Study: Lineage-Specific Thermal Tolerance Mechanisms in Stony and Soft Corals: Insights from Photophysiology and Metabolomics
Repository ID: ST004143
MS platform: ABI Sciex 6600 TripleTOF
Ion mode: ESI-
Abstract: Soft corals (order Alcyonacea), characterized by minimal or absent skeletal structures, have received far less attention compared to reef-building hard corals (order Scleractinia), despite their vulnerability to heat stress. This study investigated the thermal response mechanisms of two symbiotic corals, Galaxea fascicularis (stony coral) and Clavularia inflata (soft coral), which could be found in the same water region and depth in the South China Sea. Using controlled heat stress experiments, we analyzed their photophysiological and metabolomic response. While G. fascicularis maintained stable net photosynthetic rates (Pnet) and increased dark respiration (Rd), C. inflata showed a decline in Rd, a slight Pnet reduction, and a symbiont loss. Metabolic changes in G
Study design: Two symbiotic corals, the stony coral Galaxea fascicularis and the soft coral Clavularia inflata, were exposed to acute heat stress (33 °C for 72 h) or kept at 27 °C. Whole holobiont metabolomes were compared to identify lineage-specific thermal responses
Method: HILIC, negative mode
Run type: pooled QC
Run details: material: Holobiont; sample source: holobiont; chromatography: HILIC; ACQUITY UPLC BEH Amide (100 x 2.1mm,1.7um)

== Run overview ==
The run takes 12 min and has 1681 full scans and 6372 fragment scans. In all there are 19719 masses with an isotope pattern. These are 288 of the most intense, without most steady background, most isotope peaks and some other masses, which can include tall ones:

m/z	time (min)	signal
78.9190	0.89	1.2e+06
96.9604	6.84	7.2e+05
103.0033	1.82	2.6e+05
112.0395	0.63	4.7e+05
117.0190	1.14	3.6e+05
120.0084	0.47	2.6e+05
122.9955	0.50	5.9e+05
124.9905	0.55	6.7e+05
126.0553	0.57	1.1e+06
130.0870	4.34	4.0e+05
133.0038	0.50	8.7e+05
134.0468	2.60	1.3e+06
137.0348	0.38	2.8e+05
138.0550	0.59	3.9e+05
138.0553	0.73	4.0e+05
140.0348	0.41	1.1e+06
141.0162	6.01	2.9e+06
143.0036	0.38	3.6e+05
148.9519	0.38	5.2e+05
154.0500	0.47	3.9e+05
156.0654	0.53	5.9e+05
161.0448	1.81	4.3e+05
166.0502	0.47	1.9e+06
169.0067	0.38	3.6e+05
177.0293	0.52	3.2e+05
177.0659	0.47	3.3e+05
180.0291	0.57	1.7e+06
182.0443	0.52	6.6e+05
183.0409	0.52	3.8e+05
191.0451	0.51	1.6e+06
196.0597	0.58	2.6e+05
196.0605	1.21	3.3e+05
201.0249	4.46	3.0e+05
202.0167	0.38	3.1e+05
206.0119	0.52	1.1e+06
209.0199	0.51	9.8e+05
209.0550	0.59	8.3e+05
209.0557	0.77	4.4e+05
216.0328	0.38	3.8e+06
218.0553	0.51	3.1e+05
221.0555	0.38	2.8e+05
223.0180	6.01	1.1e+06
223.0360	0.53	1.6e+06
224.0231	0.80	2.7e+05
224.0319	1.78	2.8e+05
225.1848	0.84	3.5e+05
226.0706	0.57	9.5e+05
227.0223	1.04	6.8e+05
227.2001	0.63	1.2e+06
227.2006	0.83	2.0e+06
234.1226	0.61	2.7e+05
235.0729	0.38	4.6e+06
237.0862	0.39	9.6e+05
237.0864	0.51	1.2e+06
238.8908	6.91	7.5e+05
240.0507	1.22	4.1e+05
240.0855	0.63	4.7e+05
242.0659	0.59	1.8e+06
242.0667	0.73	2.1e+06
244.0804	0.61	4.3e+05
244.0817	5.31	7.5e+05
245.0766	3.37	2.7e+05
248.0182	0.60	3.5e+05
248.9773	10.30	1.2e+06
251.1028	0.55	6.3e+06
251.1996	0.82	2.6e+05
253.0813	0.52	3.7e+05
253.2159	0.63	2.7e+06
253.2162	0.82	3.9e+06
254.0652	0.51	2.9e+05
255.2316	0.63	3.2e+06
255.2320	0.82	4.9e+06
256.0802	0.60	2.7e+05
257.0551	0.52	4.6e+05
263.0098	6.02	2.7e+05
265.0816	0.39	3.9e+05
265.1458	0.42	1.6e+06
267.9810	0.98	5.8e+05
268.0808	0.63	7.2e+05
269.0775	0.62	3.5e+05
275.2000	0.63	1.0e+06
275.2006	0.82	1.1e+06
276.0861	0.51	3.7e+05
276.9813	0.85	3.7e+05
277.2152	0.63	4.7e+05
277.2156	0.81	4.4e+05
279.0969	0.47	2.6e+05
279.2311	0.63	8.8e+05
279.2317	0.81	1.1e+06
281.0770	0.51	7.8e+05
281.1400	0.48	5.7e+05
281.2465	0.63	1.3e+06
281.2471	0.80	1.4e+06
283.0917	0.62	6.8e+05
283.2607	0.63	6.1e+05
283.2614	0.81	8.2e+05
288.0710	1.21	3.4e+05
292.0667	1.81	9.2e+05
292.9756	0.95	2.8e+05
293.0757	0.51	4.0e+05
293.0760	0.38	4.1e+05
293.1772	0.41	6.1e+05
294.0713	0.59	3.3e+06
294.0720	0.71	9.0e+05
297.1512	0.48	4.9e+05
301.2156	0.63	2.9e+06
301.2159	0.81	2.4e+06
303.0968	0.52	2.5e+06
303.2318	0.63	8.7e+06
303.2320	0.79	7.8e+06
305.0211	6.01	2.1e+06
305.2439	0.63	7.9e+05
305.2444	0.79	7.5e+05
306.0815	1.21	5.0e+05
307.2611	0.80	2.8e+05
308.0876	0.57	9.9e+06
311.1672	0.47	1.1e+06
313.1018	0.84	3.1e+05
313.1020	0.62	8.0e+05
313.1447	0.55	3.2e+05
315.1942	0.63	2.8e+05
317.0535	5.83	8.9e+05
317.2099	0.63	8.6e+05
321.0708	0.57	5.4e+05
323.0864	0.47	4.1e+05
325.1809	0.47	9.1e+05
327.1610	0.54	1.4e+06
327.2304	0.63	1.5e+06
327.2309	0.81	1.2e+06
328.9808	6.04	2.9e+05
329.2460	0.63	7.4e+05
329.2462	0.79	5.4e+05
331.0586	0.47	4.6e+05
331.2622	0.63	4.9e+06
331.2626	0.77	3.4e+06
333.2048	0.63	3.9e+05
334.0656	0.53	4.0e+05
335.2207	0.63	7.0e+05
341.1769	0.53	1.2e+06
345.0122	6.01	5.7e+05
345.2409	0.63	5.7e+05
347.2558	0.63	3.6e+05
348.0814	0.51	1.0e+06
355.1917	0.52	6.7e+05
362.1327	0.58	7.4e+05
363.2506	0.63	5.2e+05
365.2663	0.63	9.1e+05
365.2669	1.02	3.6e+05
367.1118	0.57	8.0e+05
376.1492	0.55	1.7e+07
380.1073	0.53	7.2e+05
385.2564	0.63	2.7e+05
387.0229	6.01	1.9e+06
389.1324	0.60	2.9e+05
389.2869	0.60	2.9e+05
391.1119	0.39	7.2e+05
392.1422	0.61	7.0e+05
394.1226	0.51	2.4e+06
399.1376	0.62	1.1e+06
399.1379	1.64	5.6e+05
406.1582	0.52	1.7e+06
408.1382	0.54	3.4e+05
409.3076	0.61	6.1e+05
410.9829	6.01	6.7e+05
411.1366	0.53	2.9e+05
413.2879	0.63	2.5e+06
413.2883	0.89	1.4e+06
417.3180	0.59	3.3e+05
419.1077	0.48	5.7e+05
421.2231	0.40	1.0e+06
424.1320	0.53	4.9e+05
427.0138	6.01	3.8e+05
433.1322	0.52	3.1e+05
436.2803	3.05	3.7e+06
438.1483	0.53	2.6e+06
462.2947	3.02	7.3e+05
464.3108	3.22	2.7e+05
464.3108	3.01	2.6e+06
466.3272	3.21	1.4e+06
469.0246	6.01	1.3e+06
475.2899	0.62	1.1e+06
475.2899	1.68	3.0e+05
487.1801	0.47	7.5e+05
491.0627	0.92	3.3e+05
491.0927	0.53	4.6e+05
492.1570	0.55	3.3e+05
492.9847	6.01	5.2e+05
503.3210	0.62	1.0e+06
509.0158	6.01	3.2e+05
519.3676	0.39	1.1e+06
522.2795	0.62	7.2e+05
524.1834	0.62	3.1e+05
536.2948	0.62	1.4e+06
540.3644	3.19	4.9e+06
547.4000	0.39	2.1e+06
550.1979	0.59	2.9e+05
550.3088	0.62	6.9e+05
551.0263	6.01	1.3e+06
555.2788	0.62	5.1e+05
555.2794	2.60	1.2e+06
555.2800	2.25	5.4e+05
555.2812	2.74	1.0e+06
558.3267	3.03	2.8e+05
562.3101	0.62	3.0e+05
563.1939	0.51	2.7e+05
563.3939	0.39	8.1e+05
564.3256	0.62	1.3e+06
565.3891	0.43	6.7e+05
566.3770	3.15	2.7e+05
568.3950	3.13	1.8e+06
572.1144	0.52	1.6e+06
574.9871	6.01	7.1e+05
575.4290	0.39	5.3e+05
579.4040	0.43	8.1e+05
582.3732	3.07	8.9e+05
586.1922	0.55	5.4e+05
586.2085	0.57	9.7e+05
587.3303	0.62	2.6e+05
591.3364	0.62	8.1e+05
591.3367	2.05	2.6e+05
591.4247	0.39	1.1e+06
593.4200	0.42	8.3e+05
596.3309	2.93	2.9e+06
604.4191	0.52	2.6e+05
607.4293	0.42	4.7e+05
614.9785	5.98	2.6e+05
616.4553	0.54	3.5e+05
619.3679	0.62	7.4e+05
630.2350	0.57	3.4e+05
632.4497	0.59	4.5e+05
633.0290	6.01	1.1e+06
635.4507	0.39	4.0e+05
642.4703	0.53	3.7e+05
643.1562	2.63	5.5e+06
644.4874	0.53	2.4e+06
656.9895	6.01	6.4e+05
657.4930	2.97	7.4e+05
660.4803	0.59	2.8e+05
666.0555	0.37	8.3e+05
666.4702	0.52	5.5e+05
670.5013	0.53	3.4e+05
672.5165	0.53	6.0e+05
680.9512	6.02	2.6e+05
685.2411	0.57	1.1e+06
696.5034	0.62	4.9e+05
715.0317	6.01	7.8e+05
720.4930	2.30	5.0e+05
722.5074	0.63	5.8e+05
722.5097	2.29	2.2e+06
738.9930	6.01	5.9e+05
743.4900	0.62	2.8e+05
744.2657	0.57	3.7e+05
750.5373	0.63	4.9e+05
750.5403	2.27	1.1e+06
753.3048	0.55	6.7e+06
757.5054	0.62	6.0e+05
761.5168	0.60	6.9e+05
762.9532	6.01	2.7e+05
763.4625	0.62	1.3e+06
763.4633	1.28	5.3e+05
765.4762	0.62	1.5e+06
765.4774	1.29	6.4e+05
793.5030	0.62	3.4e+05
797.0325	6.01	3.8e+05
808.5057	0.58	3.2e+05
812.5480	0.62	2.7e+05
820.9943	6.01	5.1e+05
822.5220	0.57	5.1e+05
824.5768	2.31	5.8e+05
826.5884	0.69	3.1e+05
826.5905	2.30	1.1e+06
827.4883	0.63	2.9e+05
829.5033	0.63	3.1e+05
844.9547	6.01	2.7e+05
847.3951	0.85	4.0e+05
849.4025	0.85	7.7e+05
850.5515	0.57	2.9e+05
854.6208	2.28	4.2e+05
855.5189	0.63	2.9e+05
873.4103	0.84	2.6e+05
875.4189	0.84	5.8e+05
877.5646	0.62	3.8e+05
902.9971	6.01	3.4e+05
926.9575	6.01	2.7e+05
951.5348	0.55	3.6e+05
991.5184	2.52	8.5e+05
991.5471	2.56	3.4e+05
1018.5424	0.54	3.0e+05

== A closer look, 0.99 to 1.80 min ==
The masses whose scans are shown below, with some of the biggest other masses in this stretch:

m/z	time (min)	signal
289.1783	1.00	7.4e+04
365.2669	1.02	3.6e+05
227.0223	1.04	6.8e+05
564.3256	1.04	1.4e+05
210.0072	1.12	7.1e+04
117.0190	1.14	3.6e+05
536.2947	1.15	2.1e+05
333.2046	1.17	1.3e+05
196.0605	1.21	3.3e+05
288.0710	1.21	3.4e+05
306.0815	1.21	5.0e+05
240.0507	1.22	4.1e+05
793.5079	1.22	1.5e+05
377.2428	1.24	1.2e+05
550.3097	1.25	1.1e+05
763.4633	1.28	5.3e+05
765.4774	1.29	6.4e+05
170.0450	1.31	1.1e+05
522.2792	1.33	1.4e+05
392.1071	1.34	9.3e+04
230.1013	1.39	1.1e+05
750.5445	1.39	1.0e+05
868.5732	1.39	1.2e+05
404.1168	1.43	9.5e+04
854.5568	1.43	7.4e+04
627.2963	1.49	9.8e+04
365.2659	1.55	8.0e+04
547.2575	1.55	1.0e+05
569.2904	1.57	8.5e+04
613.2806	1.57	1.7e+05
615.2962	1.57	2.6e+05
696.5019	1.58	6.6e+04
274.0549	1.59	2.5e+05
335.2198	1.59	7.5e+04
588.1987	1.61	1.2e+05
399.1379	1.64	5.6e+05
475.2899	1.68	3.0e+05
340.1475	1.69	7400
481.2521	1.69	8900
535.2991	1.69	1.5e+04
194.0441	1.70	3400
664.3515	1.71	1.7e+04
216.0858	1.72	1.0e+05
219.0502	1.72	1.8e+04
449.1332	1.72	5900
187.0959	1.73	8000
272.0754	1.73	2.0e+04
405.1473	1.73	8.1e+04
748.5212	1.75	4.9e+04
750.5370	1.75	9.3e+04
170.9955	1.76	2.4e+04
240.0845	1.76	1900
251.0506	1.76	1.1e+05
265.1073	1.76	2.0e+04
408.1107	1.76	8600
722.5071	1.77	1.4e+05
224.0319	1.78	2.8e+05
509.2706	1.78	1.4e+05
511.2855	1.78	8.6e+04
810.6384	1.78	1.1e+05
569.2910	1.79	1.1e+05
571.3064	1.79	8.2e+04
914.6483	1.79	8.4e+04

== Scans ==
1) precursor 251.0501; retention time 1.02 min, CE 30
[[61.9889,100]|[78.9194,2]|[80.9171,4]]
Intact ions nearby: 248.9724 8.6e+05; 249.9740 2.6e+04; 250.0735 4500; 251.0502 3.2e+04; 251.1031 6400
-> Tentative composition C7H11N2O8-. Confidence 0.58.

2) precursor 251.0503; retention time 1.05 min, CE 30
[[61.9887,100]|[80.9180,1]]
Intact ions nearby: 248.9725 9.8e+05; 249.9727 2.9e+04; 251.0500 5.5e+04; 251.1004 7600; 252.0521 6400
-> Tentative composition C7H11N2O8-. Confidence 0.58.

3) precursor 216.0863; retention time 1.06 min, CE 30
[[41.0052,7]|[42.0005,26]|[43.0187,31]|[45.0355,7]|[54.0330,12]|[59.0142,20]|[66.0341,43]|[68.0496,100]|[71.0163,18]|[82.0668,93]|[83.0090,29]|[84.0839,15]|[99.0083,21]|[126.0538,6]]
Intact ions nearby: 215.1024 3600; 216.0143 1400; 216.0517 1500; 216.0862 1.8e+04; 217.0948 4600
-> Ion C9H14NO5-, likely [M-H]- of C9H15NO5; structure open. Confidence 0.81. Likely class: Carboxylic acids and derivatives.
Peaks: 43.0187: C2H3O-; 45.0355: C2H5O-; 54.0330: C3H4N-; 59.0142: C2H3O2-; 66.0341: C4H4N-; 68.0496: C4H6N-; 82.0668: C5H8N-; 99.0083: C4H3O3-

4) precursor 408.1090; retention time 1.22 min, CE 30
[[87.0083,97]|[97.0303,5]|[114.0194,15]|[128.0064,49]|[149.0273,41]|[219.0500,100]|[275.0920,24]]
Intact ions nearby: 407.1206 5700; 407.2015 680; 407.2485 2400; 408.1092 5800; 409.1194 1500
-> Small ions: 114.0194 C4H4NO3-, 87.0083 C3H3O3-. Formula candidates: C14H22N3O9S- 0.12.

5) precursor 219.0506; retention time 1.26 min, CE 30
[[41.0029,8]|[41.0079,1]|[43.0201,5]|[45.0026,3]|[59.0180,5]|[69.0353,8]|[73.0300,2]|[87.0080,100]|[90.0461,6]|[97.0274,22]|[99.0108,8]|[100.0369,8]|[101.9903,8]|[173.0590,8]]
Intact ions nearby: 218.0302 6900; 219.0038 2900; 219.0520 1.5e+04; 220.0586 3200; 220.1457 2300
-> Ion C8H11O7-, likely [M-H]- of C8H12O7; structure open. Confidence 0.94.
Peaks: 41.0029: C2HO-; 43.0201: C2H3O-; 69.0353: C4H5O-; 87.0080: C3H3O3-

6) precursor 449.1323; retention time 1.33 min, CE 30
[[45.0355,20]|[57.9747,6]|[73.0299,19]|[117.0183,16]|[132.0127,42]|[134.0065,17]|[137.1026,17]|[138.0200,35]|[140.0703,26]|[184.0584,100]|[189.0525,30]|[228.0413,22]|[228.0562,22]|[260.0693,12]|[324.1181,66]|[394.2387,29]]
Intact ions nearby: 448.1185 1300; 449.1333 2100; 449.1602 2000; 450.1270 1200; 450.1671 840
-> Small ions: 73.0299 C3H5O2-, 45.0355 C2H5O-. Formula candidates: C20H25N4O4S2- 0.10. The spectrum may be mixed.

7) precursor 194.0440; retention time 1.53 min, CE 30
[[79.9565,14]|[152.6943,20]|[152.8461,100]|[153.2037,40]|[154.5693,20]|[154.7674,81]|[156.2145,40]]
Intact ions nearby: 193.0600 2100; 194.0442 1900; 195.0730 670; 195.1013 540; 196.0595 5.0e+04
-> Tentative composition C9H8NO4-. This scan alone may not settle the call. Much of the strong signal is not assigned to this ion.

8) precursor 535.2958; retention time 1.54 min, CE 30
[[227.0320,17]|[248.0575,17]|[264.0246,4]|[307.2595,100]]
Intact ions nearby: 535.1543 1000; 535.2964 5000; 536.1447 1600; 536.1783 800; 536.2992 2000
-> Tentative composition C26H48O9P-. This scan alone may not settle the call.

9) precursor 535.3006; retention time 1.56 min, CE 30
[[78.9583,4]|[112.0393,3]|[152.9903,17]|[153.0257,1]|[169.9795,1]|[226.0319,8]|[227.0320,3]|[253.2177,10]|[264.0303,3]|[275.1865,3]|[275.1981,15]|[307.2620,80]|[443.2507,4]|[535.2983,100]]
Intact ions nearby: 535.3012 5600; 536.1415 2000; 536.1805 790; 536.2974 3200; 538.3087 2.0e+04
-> Tentatively the lipid LPG 20:2 (C26H49O9P, [M-H]-). Confidence 0.58.
Peaks: 78.9583: O3P-; 253.2177: C16H29O2-; 275.1865: C14H27O5-; 275.1981: C18H27O2-; 307.2620: C20H35O2-; 535.2983: precursor

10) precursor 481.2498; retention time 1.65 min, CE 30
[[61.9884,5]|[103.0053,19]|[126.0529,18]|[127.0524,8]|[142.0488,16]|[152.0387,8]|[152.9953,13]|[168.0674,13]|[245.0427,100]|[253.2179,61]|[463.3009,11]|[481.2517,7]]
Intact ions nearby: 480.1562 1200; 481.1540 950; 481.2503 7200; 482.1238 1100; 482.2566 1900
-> Tentative composition C22H42O9P-. This scan alone may not settle the call. Confidence 0.79.
Peaks: 103.0053: C3H3O4-; 127.0524: C3H12O3P-; 152.9953: C3H6O5P-; 253.2179: C16H29O2-; 481.2517: precursor

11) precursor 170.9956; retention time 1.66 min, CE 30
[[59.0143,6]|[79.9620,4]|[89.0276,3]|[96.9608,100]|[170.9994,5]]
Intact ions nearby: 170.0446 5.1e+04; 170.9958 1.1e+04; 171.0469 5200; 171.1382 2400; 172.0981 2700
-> Tentative composition C3H7O6S-. Confidence 0.82.
Peaks: 59.0143: C2H3O2-; 96.9608: HO4S- (C3H6O2 lost)

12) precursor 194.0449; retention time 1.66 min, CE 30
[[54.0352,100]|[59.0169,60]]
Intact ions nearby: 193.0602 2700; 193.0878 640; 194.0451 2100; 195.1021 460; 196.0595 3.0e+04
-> Tentative composition C9H8NO4-. This scan alone may not settle the call. Confidence 0.83.
Peaks: 54.0352: C3H4N-

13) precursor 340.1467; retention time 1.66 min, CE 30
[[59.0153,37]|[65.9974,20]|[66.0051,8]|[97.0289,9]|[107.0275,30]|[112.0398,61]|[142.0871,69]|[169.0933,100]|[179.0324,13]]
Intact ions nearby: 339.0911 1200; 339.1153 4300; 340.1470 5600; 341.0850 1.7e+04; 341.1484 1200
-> Tentative composition C17H23O7-. The selected precursor is its M+1 isotope peak.

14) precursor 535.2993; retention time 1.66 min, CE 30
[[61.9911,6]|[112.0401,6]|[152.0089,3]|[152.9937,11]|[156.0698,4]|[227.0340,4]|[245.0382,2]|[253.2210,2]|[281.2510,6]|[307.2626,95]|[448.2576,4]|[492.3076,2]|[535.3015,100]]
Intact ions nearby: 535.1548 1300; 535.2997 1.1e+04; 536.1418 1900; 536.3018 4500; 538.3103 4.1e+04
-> Tentatively the lipid LPG 20:2 (C26H49O9P, [M-H]-). Confidence 0.59.
Peaks: 281.2510: C18H33O2-; 307.2626: C20H35O2-; 535.3015: precursor

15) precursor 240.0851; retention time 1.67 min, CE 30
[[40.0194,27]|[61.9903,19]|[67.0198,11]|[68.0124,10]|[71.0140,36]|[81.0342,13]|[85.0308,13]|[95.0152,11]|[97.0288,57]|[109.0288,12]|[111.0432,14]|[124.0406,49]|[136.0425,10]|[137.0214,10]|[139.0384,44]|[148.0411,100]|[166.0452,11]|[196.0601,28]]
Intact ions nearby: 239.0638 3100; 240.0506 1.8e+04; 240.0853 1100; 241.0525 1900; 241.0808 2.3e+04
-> Small ions: 85.0308 C4H5O2-, 71.0140 C3H3O2-, 68.0124 C3H2NO-, 40.0194 C2H2N-. Formula candidates: C11H14NO5- 0.31. The spectrum may be mixed.

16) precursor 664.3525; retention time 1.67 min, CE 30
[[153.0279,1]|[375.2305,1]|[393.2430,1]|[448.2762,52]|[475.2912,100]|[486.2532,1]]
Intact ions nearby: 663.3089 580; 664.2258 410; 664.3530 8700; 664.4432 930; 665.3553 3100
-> Formula candidates: C38H50NO9- 0.10.

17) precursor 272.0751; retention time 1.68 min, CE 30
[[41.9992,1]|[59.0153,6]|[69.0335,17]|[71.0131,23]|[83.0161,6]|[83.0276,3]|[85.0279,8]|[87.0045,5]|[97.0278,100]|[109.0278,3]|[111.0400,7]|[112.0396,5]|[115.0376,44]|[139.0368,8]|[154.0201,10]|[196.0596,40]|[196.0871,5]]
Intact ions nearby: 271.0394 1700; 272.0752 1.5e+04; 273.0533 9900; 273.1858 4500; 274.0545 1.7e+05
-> Tentative composition C11H14NO7-. This scan alone may not settle the call. Confidence 0.69.
Peaks: 59.0153: C2H3O2-; 69.0335: C4H5O-; 71.0131: C3H3O2-; 85.0279: C4H5O2-; 97.0278: C5H5O2-; 112.0396: C5H6NO2-; 196.0596: C9H10NO4- (C2H4O3 lost)

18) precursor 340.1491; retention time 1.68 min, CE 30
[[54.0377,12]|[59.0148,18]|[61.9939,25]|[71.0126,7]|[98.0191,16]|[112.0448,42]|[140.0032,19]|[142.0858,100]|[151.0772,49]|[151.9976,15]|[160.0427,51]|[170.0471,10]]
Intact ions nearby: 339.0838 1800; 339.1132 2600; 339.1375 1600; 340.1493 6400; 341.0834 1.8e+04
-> Small ions: 71.0126 C3H3O2-, 59.0148 C2H3O2-. Formula candidates: C13H27NO7P- 0.12.

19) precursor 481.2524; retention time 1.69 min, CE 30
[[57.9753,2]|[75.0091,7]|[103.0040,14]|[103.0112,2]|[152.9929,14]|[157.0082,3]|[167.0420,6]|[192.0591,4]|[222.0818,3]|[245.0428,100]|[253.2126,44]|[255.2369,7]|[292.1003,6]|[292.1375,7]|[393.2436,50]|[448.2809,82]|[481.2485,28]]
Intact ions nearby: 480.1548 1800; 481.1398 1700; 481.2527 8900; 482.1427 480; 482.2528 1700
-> Tentative composition C22H42O9P-. Confidence 0.81. Likely class: Glycerophospholipids.
Peaks: 75.0091: C2H3O3-; 103.0040: C3H3O4-; 393.2436: C19H38O6P- (C3H4O3 lost)

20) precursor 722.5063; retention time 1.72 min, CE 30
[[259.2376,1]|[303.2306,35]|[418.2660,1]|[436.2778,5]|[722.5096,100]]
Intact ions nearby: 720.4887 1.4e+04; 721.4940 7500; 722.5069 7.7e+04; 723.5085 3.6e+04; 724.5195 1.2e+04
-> Ion C41H73NO7P-, likely [M-H]- of C41H74NO7P; structure open. Confidence 0.99. Likely class: Glycerophospholipids.
Peaks: 303.2306: C20H31O2-; 436.2778: C21H43NO6P-; 722.5096: precursor

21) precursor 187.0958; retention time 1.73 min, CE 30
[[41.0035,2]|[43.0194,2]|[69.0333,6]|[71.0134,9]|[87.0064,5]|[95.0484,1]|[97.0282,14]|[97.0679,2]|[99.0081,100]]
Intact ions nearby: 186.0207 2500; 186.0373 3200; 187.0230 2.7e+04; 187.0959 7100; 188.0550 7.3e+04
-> Ion C9H15O4-, likely [M-H]- of C9H16O4; structure open. Confidence 0.73. The spectrum may be mixed.
Peaks: 69.0333: C4H5O-; 71.0134: C3H3O2-; 97.0282: C5H5O2- (C4H10O2 lost); 99.0081: C4H3O3- (C5H12O lost)

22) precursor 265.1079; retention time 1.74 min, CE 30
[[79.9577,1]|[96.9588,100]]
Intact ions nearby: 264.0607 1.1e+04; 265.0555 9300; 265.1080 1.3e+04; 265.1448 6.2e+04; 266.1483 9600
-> Ion C11H21O5S-, likely [M-H]- of C11H22O5S; structure open. Confidence 0.91. Likely class: Organic sulfuric acids and derivatives. This scan alone may not settle the call. The spectrum may be mixed.
Ranked candidates for C11H22O5S [M-H]-: 12% 3-oxoundecyl hydrogen sulfate, CCCCCCCCC(=O)CCOS(=O)(=O)O; 88% other
Peaks: 96.9588: HO4S-

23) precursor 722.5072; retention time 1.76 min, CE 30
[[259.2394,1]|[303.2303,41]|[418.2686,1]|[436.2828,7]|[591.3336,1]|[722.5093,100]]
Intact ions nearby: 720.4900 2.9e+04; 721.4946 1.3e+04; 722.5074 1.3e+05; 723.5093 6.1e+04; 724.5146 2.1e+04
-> Ion C41H73NO7P-, likely [M-H]- of C41H74NO7P; structure open. Confidence 0.98. Likely class: Glycerophospholipids.
Peaks: 303.2303: C20H31O2-; 436.2828: C21H43NO6P-; 722.5093: precursor

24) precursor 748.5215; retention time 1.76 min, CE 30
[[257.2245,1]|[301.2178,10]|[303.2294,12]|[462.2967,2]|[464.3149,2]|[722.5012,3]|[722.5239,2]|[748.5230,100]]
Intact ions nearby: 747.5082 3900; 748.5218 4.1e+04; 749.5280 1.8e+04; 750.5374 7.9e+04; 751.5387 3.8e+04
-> Ion C43H75NO7P-, likely [M-H]- of C43H76NO7P; structure open. Confidence 0.98. Likely class: Glycerophospholipids.
Peaks: 257.2245: C19H29-; 301.2178: C20H29O2-; 303.2294: C20H31O2-; 462.2967: C23H45NO6P-; 464.3149: C23H47NO6P-; 748.5230: precursor

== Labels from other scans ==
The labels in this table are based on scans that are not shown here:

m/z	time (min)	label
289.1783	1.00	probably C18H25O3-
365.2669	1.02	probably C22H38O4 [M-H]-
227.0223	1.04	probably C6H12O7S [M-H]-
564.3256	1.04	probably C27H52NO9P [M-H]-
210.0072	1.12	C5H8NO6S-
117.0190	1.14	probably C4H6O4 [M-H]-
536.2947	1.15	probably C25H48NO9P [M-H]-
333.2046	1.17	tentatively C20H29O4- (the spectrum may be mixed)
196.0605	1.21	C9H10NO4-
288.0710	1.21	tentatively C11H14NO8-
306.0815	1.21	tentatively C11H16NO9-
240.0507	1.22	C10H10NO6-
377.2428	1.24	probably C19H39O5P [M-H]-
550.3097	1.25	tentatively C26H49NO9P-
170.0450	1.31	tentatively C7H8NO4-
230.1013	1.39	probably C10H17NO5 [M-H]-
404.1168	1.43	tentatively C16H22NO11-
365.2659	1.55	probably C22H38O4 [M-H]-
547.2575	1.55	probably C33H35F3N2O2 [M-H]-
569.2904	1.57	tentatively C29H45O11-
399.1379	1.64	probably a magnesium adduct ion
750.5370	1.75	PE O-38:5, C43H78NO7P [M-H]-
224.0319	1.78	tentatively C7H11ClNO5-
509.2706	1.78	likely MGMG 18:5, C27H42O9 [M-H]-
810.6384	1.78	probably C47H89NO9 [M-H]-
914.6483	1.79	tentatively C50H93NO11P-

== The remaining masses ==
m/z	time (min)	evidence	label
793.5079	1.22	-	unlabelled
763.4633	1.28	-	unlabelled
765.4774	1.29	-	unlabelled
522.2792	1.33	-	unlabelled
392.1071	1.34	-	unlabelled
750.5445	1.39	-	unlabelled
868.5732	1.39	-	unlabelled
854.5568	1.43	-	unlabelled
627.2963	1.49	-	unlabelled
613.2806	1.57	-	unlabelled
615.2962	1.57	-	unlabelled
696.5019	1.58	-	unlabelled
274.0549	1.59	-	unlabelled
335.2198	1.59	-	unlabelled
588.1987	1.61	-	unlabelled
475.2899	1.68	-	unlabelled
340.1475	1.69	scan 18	unlabelled
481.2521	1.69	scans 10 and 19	tentatively C22H42O9P-
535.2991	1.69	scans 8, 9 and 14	tentatively LPG 20:2, C26H49O9P [M-H]-
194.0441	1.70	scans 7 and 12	tentatively C9H8NO4- (the spectrum may be mixed)
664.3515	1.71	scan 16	unlabelled
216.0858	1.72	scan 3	probably C9H15NO5 [M-H]-
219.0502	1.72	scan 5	probably C8H12O7 [M-H]-
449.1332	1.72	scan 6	unlabelled
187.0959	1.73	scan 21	probably C9H16O4 [M-H]- (the spectrum may be mixed)
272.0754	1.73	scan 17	tentatively C11H14NO7-
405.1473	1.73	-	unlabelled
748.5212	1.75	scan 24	probably C43H76NO7P [M-H]-
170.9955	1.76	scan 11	tentatively C3H7O6S-
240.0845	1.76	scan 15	unlabelled
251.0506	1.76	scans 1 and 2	tentatively C7H11N2O8-
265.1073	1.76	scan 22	probably C11H22O5S [M-H]- (the spectrum may be mixed)
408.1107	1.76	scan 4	unlabelled
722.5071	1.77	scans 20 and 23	probably C41H74NO7P [M-H]-
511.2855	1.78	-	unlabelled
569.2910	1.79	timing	probably [M+CH3COO]- of the molecule that gives 509.2706 (likely MGMG 18:5)
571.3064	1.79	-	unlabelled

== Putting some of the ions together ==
- At 1.78 min, 2 masses probably come from one molecule, likely MGMG 18:5 (C27H42O9): 509.2706 [M-H]- and 569.2910 [M+CH3COO]-.